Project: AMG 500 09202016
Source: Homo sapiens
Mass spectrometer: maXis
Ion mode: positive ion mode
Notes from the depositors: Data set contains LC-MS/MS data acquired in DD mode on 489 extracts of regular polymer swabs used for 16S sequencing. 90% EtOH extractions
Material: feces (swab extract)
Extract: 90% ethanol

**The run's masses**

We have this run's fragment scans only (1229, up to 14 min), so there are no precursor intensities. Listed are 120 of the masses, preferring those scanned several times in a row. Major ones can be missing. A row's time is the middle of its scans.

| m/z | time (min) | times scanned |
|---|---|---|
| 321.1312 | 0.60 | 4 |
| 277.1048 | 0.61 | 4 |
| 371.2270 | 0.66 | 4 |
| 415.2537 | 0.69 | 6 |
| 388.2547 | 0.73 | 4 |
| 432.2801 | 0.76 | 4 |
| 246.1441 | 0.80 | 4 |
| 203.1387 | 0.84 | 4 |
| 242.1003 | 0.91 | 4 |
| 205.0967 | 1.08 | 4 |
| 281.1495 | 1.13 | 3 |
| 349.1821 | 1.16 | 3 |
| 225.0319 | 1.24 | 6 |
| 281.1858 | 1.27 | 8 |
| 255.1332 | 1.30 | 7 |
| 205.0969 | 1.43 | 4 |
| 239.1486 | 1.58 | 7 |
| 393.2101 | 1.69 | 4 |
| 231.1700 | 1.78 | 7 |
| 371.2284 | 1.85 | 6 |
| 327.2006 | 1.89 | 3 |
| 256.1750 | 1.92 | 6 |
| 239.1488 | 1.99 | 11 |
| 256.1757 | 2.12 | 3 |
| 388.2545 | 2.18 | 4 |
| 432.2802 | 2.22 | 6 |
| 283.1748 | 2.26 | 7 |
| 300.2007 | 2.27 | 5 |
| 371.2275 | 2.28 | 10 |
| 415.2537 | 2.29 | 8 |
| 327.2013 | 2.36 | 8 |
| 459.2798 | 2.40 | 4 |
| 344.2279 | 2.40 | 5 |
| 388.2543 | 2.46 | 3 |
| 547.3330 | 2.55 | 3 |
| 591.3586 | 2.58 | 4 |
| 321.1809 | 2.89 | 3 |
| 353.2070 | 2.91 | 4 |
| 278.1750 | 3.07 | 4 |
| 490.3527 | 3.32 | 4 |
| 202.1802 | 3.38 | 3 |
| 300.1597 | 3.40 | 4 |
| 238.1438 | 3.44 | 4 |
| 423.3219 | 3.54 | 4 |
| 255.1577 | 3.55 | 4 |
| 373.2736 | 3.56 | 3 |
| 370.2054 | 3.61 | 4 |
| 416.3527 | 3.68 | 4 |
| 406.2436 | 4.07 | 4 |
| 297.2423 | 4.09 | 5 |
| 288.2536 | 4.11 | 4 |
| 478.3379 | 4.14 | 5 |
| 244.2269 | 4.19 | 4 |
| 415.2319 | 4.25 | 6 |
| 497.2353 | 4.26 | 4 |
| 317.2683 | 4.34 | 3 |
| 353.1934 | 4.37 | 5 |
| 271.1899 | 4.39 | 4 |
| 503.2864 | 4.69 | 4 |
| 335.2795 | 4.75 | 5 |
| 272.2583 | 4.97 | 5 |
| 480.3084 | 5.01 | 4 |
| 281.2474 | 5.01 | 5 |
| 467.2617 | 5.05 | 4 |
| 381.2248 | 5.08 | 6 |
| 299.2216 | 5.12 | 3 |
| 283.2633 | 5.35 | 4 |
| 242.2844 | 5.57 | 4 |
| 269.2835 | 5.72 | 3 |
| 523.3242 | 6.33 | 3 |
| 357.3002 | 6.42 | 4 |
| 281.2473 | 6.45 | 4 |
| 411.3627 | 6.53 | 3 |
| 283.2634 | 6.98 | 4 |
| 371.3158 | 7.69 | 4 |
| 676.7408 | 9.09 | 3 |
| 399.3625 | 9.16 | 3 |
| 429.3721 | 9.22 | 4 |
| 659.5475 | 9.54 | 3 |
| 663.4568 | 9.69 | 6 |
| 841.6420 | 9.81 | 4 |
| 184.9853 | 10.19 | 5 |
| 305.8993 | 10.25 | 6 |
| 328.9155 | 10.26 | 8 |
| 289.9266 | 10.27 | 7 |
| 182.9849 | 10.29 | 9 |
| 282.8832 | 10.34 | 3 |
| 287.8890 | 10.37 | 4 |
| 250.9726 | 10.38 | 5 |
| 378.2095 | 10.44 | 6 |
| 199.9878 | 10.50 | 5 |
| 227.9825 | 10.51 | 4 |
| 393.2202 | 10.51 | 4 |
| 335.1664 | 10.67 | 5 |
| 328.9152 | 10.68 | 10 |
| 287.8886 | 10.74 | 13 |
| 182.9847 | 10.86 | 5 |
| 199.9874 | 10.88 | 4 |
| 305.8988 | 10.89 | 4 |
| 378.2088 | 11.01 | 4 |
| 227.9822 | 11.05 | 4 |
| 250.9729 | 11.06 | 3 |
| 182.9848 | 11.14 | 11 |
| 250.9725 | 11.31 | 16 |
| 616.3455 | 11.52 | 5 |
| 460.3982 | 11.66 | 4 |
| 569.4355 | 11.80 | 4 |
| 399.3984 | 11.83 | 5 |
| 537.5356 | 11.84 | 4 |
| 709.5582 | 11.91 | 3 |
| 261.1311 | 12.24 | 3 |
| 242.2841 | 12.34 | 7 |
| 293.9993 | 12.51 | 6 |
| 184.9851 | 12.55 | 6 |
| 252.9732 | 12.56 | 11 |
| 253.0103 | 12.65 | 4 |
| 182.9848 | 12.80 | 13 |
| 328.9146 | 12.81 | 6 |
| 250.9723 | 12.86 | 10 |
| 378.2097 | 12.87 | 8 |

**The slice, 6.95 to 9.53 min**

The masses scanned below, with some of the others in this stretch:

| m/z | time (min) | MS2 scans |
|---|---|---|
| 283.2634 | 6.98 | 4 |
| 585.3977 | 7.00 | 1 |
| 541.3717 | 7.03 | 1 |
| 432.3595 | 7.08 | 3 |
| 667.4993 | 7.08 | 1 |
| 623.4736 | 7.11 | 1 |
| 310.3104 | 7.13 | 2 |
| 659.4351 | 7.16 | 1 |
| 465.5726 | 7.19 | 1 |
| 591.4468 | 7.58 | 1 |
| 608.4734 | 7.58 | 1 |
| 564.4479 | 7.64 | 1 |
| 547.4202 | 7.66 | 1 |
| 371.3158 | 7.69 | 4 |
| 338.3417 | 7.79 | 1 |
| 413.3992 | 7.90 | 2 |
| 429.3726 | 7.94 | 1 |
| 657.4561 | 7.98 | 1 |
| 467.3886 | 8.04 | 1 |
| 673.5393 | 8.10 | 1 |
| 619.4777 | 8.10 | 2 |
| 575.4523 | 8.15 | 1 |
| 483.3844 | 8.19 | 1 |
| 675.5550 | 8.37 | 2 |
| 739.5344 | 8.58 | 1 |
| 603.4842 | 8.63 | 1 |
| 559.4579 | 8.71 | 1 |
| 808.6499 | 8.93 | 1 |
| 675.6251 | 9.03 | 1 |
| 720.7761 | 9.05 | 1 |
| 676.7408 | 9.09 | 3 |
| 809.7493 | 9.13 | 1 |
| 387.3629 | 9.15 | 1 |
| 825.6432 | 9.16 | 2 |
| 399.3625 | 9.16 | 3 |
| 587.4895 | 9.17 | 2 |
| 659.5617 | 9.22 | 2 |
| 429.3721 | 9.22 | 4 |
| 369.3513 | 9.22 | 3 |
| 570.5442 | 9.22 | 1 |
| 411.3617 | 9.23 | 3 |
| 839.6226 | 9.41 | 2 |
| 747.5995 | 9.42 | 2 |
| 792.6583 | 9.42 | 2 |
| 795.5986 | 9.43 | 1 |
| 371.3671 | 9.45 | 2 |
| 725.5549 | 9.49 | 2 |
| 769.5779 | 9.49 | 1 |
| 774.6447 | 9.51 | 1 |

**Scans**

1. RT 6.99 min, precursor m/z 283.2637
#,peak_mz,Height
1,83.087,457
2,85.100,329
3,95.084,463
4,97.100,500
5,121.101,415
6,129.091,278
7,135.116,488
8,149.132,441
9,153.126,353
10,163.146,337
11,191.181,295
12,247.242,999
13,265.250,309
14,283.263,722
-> Ion formula C18H35O2+; adduct and structure open. Estimated probability 1.00.
Peaks:
283.263: C18H35O2+ precursor
265.250: C18H33O+ loss of H2O
247.242: C18H31+ loss of 2 H2O
153.126: C10H17O+
149.132: C11H17+
135.116: C10H15+
129.091: C7H13O2+
121.101: C9H13+
95.084: C7H11+
85.100: C6H13+

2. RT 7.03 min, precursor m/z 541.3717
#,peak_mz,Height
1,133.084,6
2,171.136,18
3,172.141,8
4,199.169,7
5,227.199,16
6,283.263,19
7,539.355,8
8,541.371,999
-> [M+Na]+ of C28H54O8; a weak lead is CCCCCCCCCCCCCCCCCC(=O)OCCOCCOCCOCCOCC(=O)O or something close to it. This scan alone may not settle the call. Estimated probability 0.68.
Peaks:
541.371: C28H54NaO8+ precursor
283.263: C18H35O2+
227.199: C14H27O2+
199.169: C12H23O2+
171.136: C10H19O2+

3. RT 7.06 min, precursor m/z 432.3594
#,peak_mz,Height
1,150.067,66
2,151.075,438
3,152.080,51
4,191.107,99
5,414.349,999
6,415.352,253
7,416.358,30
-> Ranked ion formulas (unconfirmed): C24H51NO3P+, score 0.24.

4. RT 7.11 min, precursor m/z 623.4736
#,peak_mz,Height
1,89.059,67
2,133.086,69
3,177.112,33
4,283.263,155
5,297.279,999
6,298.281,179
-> Low-mass fragments fit 133.086 C6H13O3+, 89.059 C4H9O2+.

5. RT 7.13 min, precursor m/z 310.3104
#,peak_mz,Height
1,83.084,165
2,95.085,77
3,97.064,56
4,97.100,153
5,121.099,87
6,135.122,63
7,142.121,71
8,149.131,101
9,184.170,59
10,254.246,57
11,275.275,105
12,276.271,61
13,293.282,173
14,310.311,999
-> Probably FA 20:1 amide, C20H39NO, as [M+H]+.

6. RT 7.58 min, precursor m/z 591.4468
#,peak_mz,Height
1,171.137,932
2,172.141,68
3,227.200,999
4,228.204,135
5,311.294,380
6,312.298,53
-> [M+H]+ of C32H62O9; probably CCCCCCCCCCCC(=O)OCCOCCOCCOCCOCCOCCOC(=O)CCCCCCC or a near isomer. Estimated probability 0.72.
Peaks:
311.294: C20H39O2+
227.200: C14H27O2+
171.137: C10H19O2+

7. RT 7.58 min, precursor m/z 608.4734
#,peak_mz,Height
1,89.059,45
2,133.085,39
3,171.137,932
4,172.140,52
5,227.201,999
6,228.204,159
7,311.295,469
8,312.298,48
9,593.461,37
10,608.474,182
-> Comes out with scan 6, and the two masses fit one molecule, C32H62O9, as [M+H]+ there and [M+NH4]+ here. [M+NH4]+ of C32H62O9; probably CCCCCCCCCCCC(=O)OCCOCCOCCOCCOCCOCCOC(=O)CCCCCCC or a near isomer. Estimated probability 0.74. Likely class: Glycerolipids.
Peaks:
608.474: C32H66NO9+ precursor
227.201: C14H27O2+
171.137: C10H19O2+

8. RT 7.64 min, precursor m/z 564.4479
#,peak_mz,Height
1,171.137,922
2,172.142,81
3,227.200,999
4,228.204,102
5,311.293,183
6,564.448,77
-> [M+NH4]+ of C30H58O8; a weak lead is CCCCCCCCCCCC(=O)OCCOCCOCCOCCOCCOC(=O)CCCCCCC or something close to it. Estimated probability 0.55.
Peaks:
564.448: C30H62NO8+ precursor
311.293: C20H39O2+
227.200: C14H27O2+
171.137: C10H19O2+

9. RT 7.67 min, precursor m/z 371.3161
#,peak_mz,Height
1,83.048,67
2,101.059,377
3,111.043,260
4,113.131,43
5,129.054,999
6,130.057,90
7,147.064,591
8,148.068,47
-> Level 3: C22H42O4 | [M+H]+ | Di(2-ethylhexyl) adipate or isomer | CCCCC(CC)COC(=O)CCCCC(=O)OCC(CC)CCCC. Class: Lipids and lipid-like molecules / Fatty Acyls.
Peaks:
147.064: C6H11O4+
129.054: C6H9O3+
111.043: C6H7O2+
101.059: C5H9O2+

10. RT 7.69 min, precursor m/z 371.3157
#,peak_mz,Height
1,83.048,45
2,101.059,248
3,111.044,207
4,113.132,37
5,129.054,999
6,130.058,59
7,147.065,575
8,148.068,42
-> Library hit: Di(2-ethylhexyl) adipate; C22H42O4; [M+H]+; CCCCC(CC)COC(=O)CCCCC(=O)OCC(CC)CCCC. A positional isomer or stereoisomer could give the same spectrum. Class: Lipids and lipid-like molecules > Fatty Acyls.
Peaks:
147.065: C6H11O4+
129.054: C6H9O3+
111.044: C6H7O2+
101.059: C5H9O2+

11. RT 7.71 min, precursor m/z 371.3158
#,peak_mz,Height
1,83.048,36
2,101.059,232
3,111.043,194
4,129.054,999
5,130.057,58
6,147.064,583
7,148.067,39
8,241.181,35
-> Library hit: Di(2-ethylhexyl) adipate; C22H42O4; [M+H]+; CCCCC(CC)COC(=O)CCCCC(=O)OCC(CC)CCCC. Class: Fatty Acyls.
Peaks:
147.064: C6H11O4+
129.054: C6H9O3+
111.043: C6H7O2+
101.059: C5H9O2+

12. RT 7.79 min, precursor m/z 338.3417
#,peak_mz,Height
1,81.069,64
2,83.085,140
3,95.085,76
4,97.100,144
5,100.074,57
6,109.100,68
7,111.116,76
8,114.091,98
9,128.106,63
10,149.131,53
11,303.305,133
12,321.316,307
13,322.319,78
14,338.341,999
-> A weak lead: FA 22:1 amide, C22H43NO, [M+H]+. Estimated probability 0.50.
Peaks:
338.341: C22H44NO+ precursor
303.305: C22H39+ loss of H2O + NH3
149.131: C11H17+
128.106: C7H14NO+
114.091: C6H12NO+
111.116: C8H15+
109.100: C8H13+
97.100: C7H13+
95.085: C7H11+
83.085: C6H11+
81.069: C6H9+

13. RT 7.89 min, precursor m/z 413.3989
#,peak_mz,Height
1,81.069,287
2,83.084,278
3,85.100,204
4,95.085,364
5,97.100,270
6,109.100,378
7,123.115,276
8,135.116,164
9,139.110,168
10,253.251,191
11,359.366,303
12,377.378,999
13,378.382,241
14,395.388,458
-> Ion C26H53O3+, likely [M+H]+ of C26H52O3; structure open. Estimated probability 0.98. Likely class: Fatty Acyls.
Peaks:
395.388: C26H51O2+ loss of H2O
359.366: C26H47+ loss of 3 H2O
253.251: C17H33O+
139.110: C9H15O+
135.116: C10H15+
109.100: C8H13+
97.100: C7H13+
95.085: C7H11+
83.084: C6H11+
81.069: C6H9+

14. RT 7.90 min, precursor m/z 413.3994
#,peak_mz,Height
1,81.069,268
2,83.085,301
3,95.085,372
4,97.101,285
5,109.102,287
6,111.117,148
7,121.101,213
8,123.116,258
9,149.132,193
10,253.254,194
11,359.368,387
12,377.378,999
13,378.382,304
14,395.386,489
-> Ion C26H53O3+, likely [M+H]+ of C26H52O3; structure open. Estimated probability 0.98. Likely class: Fatty Acyls.
Peaks:
395.386: C26H51O2+ loss of H2O
377.378: C26H49O+ loss of 2 H2O
149.132: C11H17+
123.116: C9H15+
121.101: C9H13+
111.117: C8H15+
109.102: C8H13+
97.101: C7H13+
95.085: C7H11+
83.085: C6H11+
81.069: C6H9+

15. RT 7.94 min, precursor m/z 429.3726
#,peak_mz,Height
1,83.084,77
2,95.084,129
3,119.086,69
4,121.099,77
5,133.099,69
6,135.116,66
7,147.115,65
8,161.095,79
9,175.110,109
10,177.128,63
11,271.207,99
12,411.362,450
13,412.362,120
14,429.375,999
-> Mass differences fit H2O to 411.362. Ranked ion formulas (unconfirmed): C29H49O2+, score 0.95. If C29H49O2+: assigned product ions: 411.362 C29H47O+, 161.095 C11H13O+, 147.115 C11H15+, 135.116 C10H15+, 95.084 C7H11+.

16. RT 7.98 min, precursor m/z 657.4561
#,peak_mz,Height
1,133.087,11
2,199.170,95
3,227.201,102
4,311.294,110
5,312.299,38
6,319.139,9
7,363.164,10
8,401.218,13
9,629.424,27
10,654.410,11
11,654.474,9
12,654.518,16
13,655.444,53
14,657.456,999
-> Mass differences fit C2H4 to 629.424.

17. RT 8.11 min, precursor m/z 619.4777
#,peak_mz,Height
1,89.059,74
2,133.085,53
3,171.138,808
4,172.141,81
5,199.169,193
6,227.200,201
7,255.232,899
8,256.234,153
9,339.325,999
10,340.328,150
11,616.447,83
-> Tentative composition C34H67O9+. Another ion of the same compound would help confirm this. Estimated probability 0.72.
Peaks:
339.325: C22H43O2+
255.232: C16H31O2+
227.200: C14H27O2+
171.138: C10H19O2+

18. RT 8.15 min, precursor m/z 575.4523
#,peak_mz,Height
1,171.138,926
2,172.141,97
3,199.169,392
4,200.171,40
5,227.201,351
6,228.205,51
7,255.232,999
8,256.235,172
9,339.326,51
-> Tentative composition C32H63O8+. Estimated probability 0.64.
Candidates for C32H62O8 [M+H]+, with the chance of each:
CCCCCCCCCCCCCC(=O)OCCOCCOCCOCCOCCOC(=O)CCCCCCC (in silico) (16%)
other (84%)
Peaks:
339.326: C22H43O2+
255.232: C16H31O2+
199.169: C12H23O2+
171.138: C10H19O2+

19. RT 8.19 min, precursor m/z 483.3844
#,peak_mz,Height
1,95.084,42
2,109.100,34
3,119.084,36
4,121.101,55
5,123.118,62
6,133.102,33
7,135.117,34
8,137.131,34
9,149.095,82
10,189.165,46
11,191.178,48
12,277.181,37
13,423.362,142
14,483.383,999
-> Mass differences fit C2H4O2 to 423.362. Low-mass fragments fit 135.117 C10H15+, 121.101 C9H13+, 119.084 C9H11+.

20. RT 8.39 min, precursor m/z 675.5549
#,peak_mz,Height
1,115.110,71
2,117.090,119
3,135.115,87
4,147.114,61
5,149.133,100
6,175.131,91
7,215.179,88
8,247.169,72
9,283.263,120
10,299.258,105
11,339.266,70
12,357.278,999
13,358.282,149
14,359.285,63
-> Ion C42H75O6+, likely [M+H]+ of C42H74O6; structure open. Estimated probability 0.85. Likely class: Steroids and steroid derivatives.
Candidates for C42H74O6 [M+H]+, with the chance of each:
CCCCCCC(O)CCCCCCCCCCC(=O)OC1CCC2(C)C(CCC3C2CC(O)C2(C)C(C(C)CCC(=O)O)CCC32)C1 (in silico) (8%)
CCCCCCC(O)CCCCCCCCCCC(=O)OC1CCC2(C)C(C1)CC(O)C1C2CCC2(C)C(C(C)CCC(=O)O)CCC12 (in silico) (6%)
other (86%)
Peaks:
357.278: C24H37O2+
339.266: C24H35O+
299.258: C18H35O3+
283.263: C18H35O2+
247.169: C16H23O2+
215.179: C16H23+
149.133: C11H17+
117.090: C6H13O2+
115.110: C7H15O+

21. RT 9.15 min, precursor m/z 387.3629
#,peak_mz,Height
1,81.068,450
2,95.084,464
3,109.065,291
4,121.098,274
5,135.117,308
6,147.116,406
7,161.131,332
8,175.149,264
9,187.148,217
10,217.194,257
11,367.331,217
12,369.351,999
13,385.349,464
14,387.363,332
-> Ion formula C27H47O+; adduct and structure open.

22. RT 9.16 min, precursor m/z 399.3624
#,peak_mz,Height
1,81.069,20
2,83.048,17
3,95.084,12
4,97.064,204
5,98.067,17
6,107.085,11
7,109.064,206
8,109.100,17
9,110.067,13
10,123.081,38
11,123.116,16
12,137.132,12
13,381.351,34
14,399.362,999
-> Tentatively campest-4-en-3-one, CC(C)C(C)CCC(C)C1CCC2C3CCC4=CC(=O)CCC4(C)C3CCC12C (C28H46O, [M+H]+). Estimated probability 0.69. Likely class: Steroids and steroid derivatives.
Candidates for C28H46O [M+H]+, with the chance of each:
campest-4-en-3-one, CC(C)C(C)CCC(C)C1CCC2C3CCC4=CC(=O)CCC4(C)C3CCC12C (69%)
CCC(C)CCCC(C)C1CCC2C3CCC4=CC(=O)CCC4(C)C3CCC12C (3%)
other (28%)
Peaks:
399.362: C28H47O+ precursor
381.351: C28H45+ loss of H2O
137.132: C10H17+
123.116: C9H15+
123.081: C8H11O+
109.100: C8H13+
109.064: C7H9O+
107.085: C8H11+
97.064: C6H9O+
95.084: C7H11+
81.069: C6H9+

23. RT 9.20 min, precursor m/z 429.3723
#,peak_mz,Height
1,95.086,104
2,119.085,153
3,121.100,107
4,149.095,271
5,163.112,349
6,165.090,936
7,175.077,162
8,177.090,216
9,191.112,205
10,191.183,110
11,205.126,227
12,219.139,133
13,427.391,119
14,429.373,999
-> Ion formula C29H49O2+; adduct and structure open. Estimated probability 0.99.
Peaks:
429.373: C29H49O2+ precursor
177.090: C11H13O2+
165.090: C10H13O2+
163.112: C11H15O+
149.095: C10H13O+
121.100: C9H13+
119.085: C9H11+

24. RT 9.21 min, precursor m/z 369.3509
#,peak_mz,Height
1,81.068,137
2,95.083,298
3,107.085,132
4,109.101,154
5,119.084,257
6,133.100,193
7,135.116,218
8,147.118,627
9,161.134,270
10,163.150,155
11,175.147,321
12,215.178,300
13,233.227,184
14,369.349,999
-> Ion formula C27H45+; adduct and structure open. This scan alone may not settle the call.

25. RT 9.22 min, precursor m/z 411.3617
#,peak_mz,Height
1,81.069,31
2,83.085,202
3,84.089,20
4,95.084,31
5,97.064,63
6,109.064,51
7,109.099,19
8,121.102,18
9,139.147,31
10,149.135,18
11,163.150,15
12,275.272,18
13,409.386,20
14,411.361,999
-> Ion C29H47O+, likely [M+H]+ of C29H46O; structure open. Estimated probability 0.94. Likely class: Steroids and steroid derivatives.
Candidates for C29H46O [M+H]+, with the chance of each:
Stigmasta-4,22-dien-3-one, CCC(C=CC(C)C1CCC2C3CCC4=CC(=O)CCC4(C)C3CCC12C)C(C)C (49%)
C=C(C)C(C)(C)CCC(C)C1CCC2C3CCC4=CC(=O)CCC4(C)C3CCC12C (4%)
CCC(=CCC(C)C)C(C)C1CCC2C3CCC4=CC(=O)CCC4(C)C3CCC12C (4%)
other (43%)
Peaks:
411.361: C29H47O+ precursor
275.272: C20H35+
139.147: C10H19+
109.064: C7H9O+
97.064: C6H9O+
95.084: C7H11+
83.085: C6H11+
81.069: C6H9+

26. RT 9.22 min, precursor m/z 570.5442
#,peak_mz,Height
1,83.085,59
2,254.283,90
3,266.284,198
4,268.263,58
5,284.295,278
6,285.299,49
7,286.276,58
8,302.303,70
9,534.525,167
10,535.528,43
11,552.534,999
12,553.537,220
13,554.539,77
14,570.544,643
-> A weak lead: Cer 35:0;O3, C35H71NO4, [M+H]+. Estimated probability 0.52.
Peaks:
570.544: C35H72NO4+ precursor
552.534: C35H70NO3+ loss of H2O
302.303: C18H40NO2+
268.263: C17H34NO+
266.284: C18H36N+
254.283: C17H36N+
83.085: C6H11+

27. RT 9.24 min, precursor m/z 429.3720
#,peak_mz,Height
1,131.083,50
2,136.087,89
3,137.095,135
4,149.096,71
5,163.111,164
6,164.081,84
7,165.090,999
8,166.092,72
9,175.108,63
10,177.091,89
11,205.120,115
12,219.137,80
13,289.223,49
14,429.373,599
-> Ion formula C29H49O2+; adduct and structure open. Estimated probability 0.99.
Peaks:
429.373: C29H49O2+ precursor
219.137: C14H19O2+
177.091: C11H13O2+
165.090: C10H13O2+
163.111: C11H15O+
149.096: C10H13O+
137.095: C9H13O+

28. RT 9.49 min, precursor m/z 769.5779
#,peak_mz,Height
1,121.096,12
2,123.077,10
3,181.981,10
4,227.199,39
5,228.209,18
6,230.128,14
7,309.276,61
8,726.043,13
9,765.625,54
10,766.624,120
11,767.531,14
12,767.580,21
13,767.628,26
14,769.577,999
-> Low-mass fragments fit 121.096 C4H13N2O2+.

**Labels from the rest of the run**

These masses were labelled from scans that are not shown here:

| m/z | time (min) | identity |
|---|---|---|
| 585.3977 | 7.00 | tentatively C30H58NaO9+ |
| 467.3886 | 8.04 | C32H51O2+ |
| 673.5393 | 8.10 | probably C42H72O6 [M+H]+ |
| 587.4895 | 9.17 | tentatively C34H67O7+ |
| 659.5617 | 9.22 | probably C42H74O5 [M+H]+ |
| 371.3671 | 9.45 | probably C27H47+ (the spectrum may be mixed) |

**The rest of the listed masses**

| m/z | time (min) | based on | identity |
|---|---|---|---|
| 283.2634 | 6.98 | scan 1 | C18H35O2+ |
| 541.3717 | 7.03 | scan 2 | tentatively CCCCCCCCCCCCCCCCCC(=O)OCCOCCOCCOCCOCC(=O)O or an isomer, C28H54O8 [M+Na]+, usually a lab contaminant |
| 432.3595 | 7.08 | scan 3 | unknown |
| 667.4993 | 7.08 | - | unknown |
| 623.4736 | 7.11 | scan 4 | unknown |
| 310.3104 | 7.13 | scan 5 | likely FA 20:1 amide, C20H39NO [M+H]+, usually a lab contaminant |
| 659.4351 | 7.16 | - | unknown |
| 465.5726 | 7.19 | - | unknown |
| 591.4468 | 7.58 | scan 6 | likely CCCCCCCCCCCC(=O)OCCOCCOCCOCCOCCOCCOC(=O)CCCCCCC or an isomer, C32H62O9 [M+H]+, usually a lab contaminant |
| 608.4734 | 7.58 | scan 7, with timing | probably [M+NH4]+ of the molecule that gives 591.4468 (C32H62O9), usually a lab contaminant |
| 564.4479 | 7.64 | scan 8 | tentatively CCCCCCCCCCCC(=O)OCCOCCOCCOCCOCCOC(=O)CCCCCCC or an isomer, C30H58O8 [M+NH4]+, usually a lab contaminant |
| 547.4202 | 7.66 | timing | probably [M+H]+ of the molecule that gives 564.4479 (tentatively CCCCCCCCCCCC(=O)OCCOCCOCCOCCOCCOC(=O)CCCCCCC or an isomer), usually a lab contaminant |
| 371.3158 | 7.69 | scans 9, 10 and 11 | putatively Di(2-ethylhexyl) adipate, C22H42O4 [M+H]+, usually a lab contaminant |
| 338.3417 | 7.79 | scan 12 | tentatively FA 22:1 amide, C22H43NO [M+H]+, usually a lab contaminant |
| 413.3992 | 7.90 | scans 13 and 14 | probably C26H52O3 [M+H]+ |
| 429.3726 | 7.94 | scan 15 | unknown |
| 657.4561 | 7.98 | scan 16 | unknown |
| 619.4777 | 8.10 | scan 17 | tentatively C34H67O9+ |
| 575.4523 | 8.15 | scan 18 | tentatively C32H63O8+ |
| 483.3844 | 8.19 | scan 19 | unknown |
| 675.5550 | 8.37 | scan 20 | probably C42H74O6 [M+H]+ |
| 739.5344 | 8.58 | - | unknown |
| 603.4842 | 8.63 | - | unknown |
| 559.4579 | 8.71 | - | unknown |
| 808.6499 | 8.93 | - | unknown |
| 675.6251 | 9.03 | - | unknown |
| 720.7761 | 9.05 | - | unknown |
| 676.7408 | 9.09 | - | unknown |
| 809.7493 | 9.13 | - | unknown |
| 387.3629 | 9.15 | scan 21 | probably C27H47O+ |
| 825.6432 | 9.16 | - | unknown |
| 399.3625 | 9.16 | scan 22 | tentatively campest-4-en-3-one, C28H46O [M+H]+ |
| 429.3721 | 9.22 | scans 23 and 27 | C29H49O2+ |
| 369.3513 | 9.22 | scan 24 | probably C27H45+ |
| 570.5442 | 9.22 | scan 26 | tentatively Cer 35:0;O3, C35H71NO4 [M+H]+ |
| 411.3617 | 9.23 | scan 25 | probably C29H46O [M+H]+ |
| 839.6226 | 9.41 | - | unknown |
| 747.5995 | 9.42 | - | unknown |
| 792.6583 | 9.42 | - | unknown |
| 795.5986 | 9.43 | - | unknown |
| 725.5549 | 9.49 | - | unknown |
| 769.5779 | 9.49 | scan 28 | unknown |
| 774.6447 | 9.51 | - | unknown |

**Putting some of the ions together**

- At 7.58 min, 2 masses probably come from one molecule, likely CCCCCCCCCCCC(=O)OCCOCCOCCOCCOCCOCCOC(=O)CCCCCCC or an isomer (C32H62O9), usually a lab contaminant: 591.4468 [M+H]+ and 608.4734 [M+NH4]+.
- At 7.64 min, 2 masses probably come from one molecule, tentatively CCCCCCCCCCCC(=O)OCCOCCOCCOCCOCCOC(=O)CCCCCCC or an isomer (C30H58O8), usually a lab contaminant: 564.4479 [M+NH4]+ and 547.4202 [M+H]+.